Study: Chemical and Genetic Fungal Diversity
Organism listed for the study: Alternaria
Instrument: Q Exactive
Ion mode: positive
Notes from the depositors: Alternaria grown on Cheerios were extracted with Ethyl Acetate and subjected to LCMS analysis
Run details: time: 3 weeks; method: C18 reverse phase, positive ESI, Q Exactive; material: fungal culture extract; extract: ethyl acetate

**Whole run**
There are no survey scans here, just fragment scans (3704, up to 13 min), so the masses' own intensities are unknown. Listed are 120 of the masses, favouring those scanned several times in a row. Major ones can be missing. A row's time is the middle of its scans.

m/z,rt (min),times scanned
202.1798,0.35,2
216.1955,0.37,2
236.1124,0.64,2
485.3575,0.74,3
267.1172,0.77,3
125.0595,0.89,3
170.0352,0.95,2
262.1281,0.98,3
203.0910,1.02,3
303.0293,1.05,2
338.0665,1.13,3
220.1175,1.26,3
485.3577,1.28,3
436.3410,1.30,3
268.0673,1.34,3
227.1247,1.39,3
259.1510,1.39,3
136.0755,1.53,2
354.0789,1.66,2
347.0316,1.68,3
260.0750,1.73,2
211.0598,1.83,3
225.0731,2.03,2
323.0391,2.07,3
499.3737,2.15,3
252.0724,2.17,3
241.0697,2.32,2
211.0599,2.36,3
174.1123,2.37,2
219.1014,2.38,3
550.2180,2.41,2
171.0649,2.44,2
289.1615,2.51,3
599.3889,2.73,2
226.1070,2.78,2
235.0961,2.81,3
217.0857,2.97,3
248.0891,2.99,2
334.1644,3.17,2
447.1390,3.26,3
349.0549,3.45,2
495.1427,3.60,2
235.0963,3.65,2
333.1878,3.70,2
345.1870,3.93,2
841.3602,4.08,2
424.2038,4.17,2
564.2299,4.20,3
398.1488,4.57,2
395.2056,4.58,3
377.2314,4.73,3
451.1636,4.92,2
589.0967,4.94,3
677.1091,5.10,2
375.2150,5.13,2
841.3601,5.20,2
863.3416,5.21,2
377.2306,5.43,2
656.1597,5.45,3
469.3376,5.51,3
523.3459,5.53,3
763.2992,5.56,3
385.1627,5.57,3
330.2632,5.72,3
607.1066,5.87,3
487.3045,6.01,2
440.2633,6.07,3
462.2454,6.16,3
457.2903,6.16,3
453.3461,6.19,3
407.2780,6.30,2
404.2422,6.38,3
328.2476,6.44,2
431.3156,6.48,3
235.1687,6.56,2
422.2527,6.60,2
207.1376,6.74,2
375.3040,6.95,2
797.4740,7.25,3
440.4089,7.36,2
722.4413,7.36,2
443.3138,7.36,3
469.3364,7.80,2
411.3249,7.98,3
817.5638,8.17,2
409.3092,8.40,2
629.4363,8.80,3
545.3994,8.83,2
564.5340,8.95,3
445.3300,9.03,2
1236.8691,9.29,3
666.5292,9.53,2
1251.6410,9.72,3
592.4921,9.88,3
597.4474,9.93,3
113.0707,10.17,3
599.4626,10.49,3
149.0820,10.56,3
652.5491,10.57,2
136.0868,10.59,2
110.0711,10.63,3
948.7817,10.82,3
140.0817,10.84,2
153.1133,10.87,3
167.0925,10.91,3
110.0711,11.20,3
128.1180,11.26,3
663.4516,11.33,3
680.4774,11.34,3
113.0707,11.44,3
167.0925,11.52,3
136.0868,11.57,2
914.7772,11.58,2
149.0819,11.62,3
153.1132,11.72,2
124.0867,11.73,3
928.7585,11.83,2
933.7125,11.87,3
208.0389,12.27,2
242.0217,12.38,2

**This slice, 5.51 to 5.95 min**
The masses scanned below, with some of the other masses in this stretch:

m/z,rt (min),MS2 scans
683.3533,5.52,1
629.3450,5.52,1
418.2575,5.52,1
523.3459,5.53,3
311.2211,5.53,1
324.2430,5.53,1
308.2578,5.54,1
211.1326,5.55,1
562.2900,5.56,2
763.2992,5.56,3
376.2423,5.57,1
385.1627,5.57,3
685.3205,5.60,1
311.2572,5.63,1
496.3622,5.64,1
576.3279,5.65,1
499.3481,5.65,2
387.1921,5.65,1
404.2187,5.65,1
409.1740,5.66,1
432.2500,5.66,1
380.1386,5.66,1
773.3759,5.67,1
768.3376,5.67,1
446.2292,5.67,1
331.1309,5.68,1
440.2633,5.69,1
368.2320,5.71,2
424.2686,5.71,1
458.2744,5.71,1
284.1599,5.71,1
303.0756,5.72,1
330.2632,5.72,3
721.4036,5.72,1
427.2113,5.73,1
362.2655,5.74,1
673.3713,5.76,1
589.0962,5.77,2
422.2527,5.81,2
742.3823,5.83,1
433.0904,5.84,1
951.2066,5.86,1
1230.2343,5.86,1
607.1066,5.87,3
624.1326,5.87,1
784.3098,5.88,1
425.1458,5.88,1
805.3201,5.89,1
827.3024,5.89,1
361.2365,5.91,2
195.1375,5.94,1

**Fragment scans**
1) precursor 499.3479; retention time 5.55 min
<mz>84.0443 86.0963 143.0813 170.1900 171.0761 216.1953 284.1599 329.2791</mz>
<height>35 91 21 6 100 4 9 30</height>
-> C25H47N4O6+; most likely C25H46N4O6 as [M+H]+. No structure assigned. Estimated probability 0.97.
Peaks: 84.0443 = C4H6NO+; 86.0963 = C5H12N+; 143.0813 = C6H11N2O2+; 170.1900 = C11H24N+; 171.0761 = C7H11N2O3+; 216.1953 = C12H26NO2+; 284.1599 = C13H22N3O4+; 329.2791 = C18H37N2O3+

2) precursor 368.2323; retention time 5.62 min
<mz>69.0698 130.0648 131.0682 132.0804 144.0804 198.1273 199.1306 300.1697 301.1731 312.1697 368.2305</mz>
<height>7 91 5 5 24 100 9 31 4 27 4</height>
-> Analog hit: Tryprostatin B | CC(C)=CCc1[nH]c2ccccc2c1CC1NC(=O)C2CCCN2C1=O | [M+H]+ | delta +16.0313 | +CH4. Formula C22H29N3O2, [M+H]+. The link is tentative.
Peaks: 69.0698 = C5H9+; 130.0648 = C9H8N+; 198.1273 = C14H16N+; 300.1697 = C17H22N3O2+; 312.1697 = C18H22N3O2+; 368.2305 = C22H30N3O2+ (precursor)

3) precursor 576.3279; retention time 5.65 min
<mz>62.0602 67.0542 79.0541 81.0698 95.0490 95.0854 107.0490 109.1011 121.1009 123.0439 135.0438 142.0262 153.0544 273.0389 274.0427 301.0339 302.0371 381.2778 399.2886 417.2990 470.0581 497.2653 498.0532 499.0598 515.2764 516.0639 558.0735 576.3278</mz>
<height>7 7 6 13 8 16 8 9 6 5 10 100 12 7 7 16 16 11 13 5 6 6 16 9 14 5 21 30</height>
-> Fragments with one fitting formula: 153.0544 C8H9O3+, 121.1009 C9H13+, 109.1011 C8H13+, 107.0490 C7H7O+, 95.0854 C7H11+, 95.0490 C6H7O+, 81.0698 C6H9+, 79.0541 C6H7+, 67.0542 C5H7+, 62.0602 C2H8NO+. No formula scored well. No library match.

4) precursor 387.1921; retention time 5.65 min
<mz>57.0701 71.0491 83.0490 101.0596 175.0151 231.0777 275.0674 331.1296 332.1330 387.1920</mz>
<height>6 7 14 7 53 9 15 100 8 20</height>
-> Ion formula probably C21H27N2O5+.

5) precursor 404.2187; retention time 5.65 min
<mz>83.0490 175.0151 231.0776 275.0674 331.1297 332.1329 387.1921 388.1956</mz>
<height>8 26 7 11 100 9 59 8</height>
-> Reads as metal adduct ion. Estimated probability 0.57.

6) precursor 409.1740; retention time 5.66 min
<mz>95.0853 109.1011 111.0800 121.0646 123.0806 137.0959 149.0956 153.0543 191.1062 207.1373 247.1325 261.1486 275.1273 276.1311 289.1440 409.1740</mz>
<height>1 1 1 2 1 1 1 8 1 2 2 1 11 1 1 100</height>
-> Ion formula probably C21H26N2NaO5+. This ion alone may not settle the call. Estimated probability 0.62.
Peaks: 95.0853 = C7H11+; 109.1011 = C8H13+; 111.0800 = C7H11O+; 121.0646 = C8H9O+; 123.0806 = C8H11O+; 137.0959 = C9H13O+; 149.0956 = C10H13O+; 153.0543 = C8H9O3+; 191.1062 = C12H15O2+; 207.1373 = C13H19O2+; 247.1325 = C15H19O3+; 261.1486 = C16H21O3+; 275.1273 = C16H19O4+; 409.1740 = C21H26N2NaO5+ (precursor)

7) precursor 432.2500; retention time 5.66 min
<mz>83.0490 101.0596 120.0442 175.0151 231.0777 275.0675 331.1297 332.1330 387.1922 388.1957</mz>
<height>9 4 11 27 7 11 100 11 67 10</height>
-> Losses from the precursor: C2H7N to 387.1922. Fragments with one fitting formula: 83.0490 C5H7O+. Formula candidates: C21H39NO6P+, score 0.33. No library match.

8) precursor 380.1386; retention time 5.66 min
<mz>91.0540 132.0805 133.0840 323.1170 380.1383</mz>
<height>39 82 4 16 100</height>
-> Likely Benzomalvin B, CN1C(=O)c2ccccc2-n2c(nc3ccccc3c2=O)C1=Cc1ccccc1 (C24H17N3O2, [M+H]+). Estimated probability 0.73.
Chance of each structure for C24H17N3O2 [M+H]+: Benzomalvin B, CN1C(=O)c2ccccc2-n2c(nc3ccccc3c2=O)C1=Cc1ccccc1, p=0.73; other, p=0.27
Peaks: 91.0540 = C7H7+ benzyl/tropylium; 132.0805 = C9H10N+; 323.1170 = C22H15N2O+; 380.1383 = C24H18N3O2+ (precursor)

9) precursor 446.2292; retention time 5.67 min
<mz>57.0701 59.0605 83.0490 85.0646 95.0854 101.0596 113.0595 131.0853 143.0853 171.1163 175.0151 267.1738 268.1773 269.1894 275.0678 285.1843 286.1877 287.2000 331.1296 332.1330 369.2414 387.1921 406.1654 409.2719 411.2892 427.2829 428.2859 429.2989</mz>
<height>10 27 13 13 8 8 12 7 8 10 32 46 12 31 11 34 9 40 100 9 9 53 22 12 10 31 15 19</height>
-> Fragments with one fitting formula: 171.1163 C13H15+, 143.0853 C11H11+, 131.0853 C10H11+, 113.0595 C6H9O2+, 101.0596 C5H9O2+, 95.0854 C7H11+, 85.0646 C5H9O+, 83.0490 C5H7O+, 59.0605 C2H7N2+, 57.0701 C4H9+. Formula candidates: C21H37NO7P+, score 0.35. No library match.

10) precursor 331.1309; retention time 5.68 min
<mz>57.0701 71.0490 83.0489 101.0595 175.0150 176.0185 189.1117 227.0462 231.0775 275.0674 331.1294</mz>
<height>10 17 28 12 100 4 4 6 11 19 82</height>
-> Losses from the precursor: C4H8 to 275.0674. Fragments with one fitting formula: 101.0595 C5H9O2+, 83.0489 C5H7O+, 71.0490 C4H7O+, 57.0701 C4H9+. Formula candidates: C15H24O6P+, score 0.25. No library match.

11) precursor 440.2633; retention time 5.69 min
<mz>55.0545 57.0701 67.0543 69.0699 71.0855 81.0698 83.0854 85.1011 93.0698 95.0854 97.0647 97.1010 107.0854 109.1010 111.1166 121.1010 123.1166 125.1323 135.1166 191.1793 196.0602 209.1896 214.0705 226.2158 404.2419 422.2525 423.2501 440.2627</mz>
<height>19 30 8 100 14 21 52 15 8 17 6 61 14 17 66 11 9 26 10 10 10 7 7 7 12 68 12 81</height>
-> Ion formula C23H38NO7+; adduct and structure open. Estimated probability 0.93.
Peaks: 55.0545 = C4H7+; 57.0701 = C4H9+; 67.0543 = C5H7+; 69.0699 = C5H9+; 71.0855 = C5H11+; 81.0698 = C6H9+; 83.0854 = C6H11+; 85.1011 = C6H13+; 93.0698 = C7H9+; 95.0854 = C7H11+; 97.0647 = C6H9O+; 97.1010 = C7H13+; 107.0854 = C8H11+; 109.1010 = C8H13+; 111.1166 = C8H15+; 121.1010 = C9H13+; 123.1166 = C9H15+; 125.1323 = C9H17+; 135.1166 = C10H15+; 191.1793 = C14H23+; 196.0602 = C9H10NO4+; 209.1896 = C14H25O+; 214.0705 = C9H12NO5+; 226.2158 = C14H28NO+; 404.2419 = C23H34NO5+; 422.2525 = C23H36NO6+; 440.2627 = C23H38NO7+ (precursor)

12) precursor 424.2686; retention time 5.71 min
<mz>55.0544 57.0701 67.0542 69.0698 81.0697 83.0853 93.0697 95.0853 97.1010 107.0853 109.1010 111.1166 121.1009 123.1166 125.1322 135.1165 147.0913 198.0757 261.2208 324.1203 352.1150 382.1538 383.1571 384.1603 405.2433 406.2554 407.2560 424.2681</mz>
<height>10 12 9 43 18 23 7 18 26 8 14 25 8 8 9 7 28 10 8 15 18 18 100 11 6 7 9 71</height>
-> Fragments with one fitting formula: 147.0913 C9H11N2+, 135.1165 C10H15+, 125.1322 C9H17+, 123.1166 C9H15+, 121.1009 C9H13+, 111.1166 C8H15+, 109.1010 C8H13+, 107.0853 C8H11+, 97.1010 C7H13+, 95.0853 C7H11+, 93.0697 C7H9+, 83.0853 C6H11+, 81.0697 C6H9+, 69.0698 C5H9+, 67.0542 C5H7+, 57.0701 C4H9+, 55.0544 C4H7+. No formula scored well. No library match.

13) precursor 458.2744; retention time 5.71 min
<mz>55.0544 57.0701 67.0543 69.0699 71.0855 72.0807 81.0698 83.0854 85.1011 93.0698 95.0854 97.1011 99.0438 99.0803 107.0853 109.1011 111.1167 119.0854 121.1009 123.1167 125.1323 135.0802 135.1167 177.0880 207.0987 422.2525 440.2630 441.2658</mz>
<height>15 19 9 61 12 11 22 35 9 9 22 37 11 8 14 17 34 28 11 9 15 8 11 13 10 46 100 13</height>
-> Ion formula probably C23H40NO8+. Estimated probability 0.59.
Peaks: 55.0544 = C4H7+; 57.0701 = C4H9+; 67.0543 = C5H7+; 69.0699 = C5H9+; 71.0855 = C5H11+; 72.0807 = C4H10N+; 81.0698 = C6H9+; 83.0854 = C6H11+; 85.1011 = C6H13+; 93.0698 = C7H9+; 95.0854 = C7H11+; 97.1011 = C7H13+; 99.0438 = C5H7O2+; 99.0803 = C6H11O+; 107.0853 = C8H11+; 109.1011 = C8H13+; 111.1167 = C8H15+; 119.0854 = C9H11+; 121.1009 = C9H13+; 123.1167 = C9H15+; 125.1323 = C9H17+; 135.0802 = C9H11O+; 135.1167 = C10H15+; 422.2525 = C23H36NO6+; 440.2630 = C23H38NO7+

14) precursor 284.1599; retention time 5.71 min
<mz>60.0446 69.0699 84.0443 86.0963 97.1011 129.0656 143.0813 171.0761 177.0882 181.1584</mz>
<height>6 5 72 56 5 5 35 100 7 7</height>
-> Ion formula probably C13H22N3O4+. Estimated probability 0.58.
Peaks: 60.0446 = C2H6NO+; 69.0699 = C5H9+; 84.0443 = C4H6NO+; 86.0963 = C5H12N+; 97.1011 = C7H13+; 129.0656 = C5H9N2O2+; 143.0813 = C6H11N2O2+; 171.0761 = C7H11N2O3+; 181.1584 = C12H21O+

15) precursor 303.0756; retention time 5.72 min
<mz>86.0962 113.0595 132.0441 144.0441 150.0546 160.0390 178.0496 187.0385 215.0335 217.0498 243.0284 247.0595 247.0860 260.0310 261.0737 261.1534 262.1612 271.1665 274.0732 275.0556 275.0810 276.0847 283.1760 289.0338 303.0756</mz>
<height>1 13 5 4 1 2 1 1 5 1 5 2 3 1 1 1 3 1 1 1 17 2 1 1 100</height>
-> C18H11N2O3+; most likely C18H10N2O3 as [M+H]+. No structure assigned.

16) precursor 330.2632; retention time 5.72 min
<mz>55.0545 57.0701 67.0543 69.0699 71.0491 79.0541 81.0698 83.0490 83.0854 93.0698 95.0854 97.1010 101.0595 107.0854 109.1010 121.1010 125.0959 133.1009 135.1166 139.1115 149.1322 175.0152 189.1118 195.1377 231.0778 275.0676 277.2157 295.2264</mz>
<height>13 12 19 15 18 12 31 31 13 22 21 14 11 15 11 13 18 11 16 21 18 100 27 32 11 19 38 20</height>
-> C18H36NO4+; most likely C18H32O4 as [M+NH4]+. No structure assigned. A better scan would help confirm this. Estimated probability 0.89.
Peaks: 55.0545 = C4H7+; 57.0701 = C4H9+; 67.0543 = C5H7+; 69.0699 = C5H9+; 71.0491 = C4H7O+; 79.0541 = C6H7+; 81.0698 = C6H9+; 83.0490 = C5H7O+; 83.0854 = C6H11+; 93.0698 = C7H9+; 95.0854 = C7H11+; 97.1010 = C7H13+; 101.0595 = C5H9O2+; 107.0854 = C8H11+; 109.1010 = C8H13+; 121.1010 = C9H13+; 125.0959 = C8H13O+; 133.1009 = C10H13+; 135.1166 = C10H15+; 139.1115 = C9H15O+; 149.1322 = C11H17+; 189.1118 = C9H17O4+; 277.2157 = C18H29O2+; 295.2264 = C18H31O3+

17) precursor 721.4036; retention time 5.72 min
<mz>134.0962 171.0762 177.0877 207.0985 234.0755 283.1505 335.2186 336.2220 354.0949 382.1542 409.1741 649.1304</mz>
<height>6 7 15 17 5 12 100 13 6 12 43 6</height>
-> Fragments with one fitting formula: 171.0762 C7H11N2O3+, 134.0962 C9H12N+. No formula scored well. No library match.

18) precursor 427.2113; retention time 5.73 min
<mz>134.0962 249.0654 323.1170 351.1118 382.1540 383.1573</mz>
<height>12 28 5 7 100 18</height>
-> Ion formula probably C25H31O6+. A better scan would help confirm this. Some main peaks are unassigned, so the spectrum may be mixed.

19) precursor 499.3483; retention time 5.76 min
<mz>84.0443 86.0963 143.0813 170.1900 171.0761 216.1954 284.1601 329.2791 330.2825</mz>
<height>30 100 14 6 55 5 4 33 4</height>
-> C25H47N4O6+; most likely C25H46N4O6 as [M+H]+. No structure assigned. Estimated probability 0.97.
Peaks: 84.0443 = C4H6NO+; 86.0963 = C5H12N+; 143.0813 = C6H11N2O2+; 170.1900 = C11H24N+; 171.0761 = C7H11N2O3+; 216.1954 = C12H26NO2+; 284.1601 = C13H22N3O4+; 329.2791 = C18H37N2O3+

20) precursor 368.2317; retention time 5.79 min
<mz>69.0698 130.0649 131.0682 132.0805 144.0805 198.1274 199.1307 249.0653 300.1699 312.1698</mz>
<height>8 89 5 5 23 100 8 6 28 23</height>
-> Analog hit: Tryprostatin B | CC(C)=CCc1[nH]c2ccccc2c1CC1NC(=O)C2CCCN2C1=O | [M+H]+ | delta +16.0313 | +CH4. Likely C22H29N3O2, observed as [M+H]+. The formula is firmer than the structure.
Peaks: 69.0698 = C5H9+; 130.0649 = C9H8N+; 198.1274 = C14H16N+; 300.1699 = C17H22N3O2+; 312.1698 = C18H22N3O2+

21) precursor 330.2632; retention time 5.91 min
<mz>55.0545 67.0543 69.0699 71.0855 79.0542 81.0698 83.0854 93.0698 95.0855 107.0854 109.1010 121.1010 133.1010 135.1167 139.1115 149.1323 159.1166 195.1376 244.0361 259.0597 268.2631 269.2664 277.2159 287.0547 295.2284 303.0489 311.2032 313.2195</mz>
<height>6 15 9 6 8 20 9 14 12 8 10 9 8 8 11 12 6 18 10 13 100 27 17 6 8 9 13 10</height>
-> Ion formula C18H36NO4+; adduct and structure open. Estimated probability 1.00.
Peaks: 55.0545 = C4H7+; 67.0543 = C5H7+; 69.0699 = C5H9+; 71.0855 = C5H11+; 79.0542 = C6H7+; 81.0698 = C6H9+; 83.0854 = C6H11+; 93.0698 = C7H9+; 95.0855 = C7H11+; 107.0854 = C8H11+; 109.1010 = C8H13+; 121.1010 = C9H13+; 133.1010 = C10H13+; 135.1167 = C10H15+; 139.1115 = C9H15O+; 149.1323 = C11H17+; 159.1166 = C12H15+; 268.2631 = C17H34NO+; 277.2159 = C18H29O2+

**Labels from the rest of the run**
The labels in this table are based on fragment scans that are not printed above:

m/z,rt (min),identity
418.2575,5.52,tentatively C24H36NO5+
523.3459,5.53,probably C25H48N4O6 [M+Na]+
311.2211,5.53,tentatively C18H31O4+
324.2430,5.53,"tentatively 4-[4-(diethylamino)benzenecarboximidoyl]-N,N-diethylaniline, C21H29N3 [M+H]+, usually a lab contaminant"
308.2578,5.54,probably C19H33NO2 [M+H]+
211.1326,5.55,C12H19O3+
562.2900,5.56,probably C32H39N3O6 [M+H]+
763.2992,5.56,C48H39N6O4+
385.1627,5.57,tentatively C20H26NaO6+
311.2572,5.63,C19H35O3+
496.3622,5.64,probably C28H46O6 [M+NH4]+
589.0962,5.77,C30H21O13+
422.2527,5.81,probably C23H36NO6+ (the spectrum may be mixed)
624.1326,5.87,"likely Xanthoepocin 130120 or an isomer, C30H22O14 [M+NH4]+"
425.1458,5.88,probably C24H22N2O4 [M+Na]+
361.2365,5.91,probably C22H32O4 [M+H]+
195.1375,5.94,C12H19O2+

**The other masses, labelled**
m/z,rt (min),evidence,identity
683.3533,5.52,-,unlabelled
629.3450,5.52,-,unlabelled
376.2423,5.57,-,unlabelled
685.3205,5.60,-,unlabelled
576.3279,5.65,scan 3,unlabelled
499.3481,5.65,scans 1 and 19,probably C25H46N4O6 [M+H]+
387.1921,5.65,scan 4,tentatively C21H27N2O5+
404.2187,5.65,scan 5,probably a metal adduct ion
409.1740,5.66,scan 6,tentatively C21H26N2NaO5+
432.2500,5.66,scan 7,unlabelled
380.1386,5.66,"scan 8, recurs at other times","likely Benzomalvin B, C24H17N3O2 [M+H]+ (perhaps background, or a peak's tail)"
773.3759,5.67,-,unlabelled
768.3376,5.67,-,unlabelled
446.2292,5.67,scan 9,unlabelled
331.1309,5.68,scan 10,unlabelled
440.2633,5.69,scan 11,C23H38NO7+
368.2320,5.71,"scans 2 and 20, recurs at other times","probably C22H29N3O2 [M+H]+ (perhaps background, or a peak's tail)"
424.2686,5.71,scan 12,unlabelled
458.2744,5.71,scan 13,tentatively C23H40NO8+
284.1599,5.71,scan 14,tentatively C13H22N3O4+
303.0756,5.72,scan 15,probably C18H10N2O3 [M+H]+
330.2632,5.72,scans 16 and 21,probably C18H32O4 [M+NH4]+
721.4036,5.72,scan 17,unlabelled
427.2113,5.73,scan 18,tentatively C25H31O6+ (the spectrum may be mixed)
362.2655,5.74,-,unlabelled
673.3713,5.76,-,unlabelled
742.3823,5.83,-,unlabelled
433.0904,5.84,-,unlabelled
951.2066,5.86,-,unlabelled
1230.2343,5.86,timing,probably [2M+NH4]+ of the molecule that gives 624.1326 (likely Xanthoepocin 130120 or an isomer)
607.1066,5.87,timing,probably [M+H]+ of the molecule that gives 624.1326 (likely Xanthoepocin 130120 or an isomer)
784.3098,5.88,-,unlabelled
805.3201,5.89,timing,probably [2M+H]+ of the molecule that gives 425.1458 (C24H22N2O4)
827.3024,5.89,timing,probably [2M+Na]+ of the molecule that gives 425.1458 (C24H22N2O4)

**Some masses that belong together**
- At 5.87 min, 3 masses probably come from one molecule, likely Xanthoepocin 130120 or an isomer (C30H22O14): 624.1326 [M+NH4]+, 607.1066 [M+H]+ and 1230.2343 [2M+NH4]+.
- At 5.88 min, 3 masses probably come from one molecule, C24H22N2O4: 425.1458 [M+Na]+, 805.3201 [2M+H]+ and 827.3024 [2M+Na]+.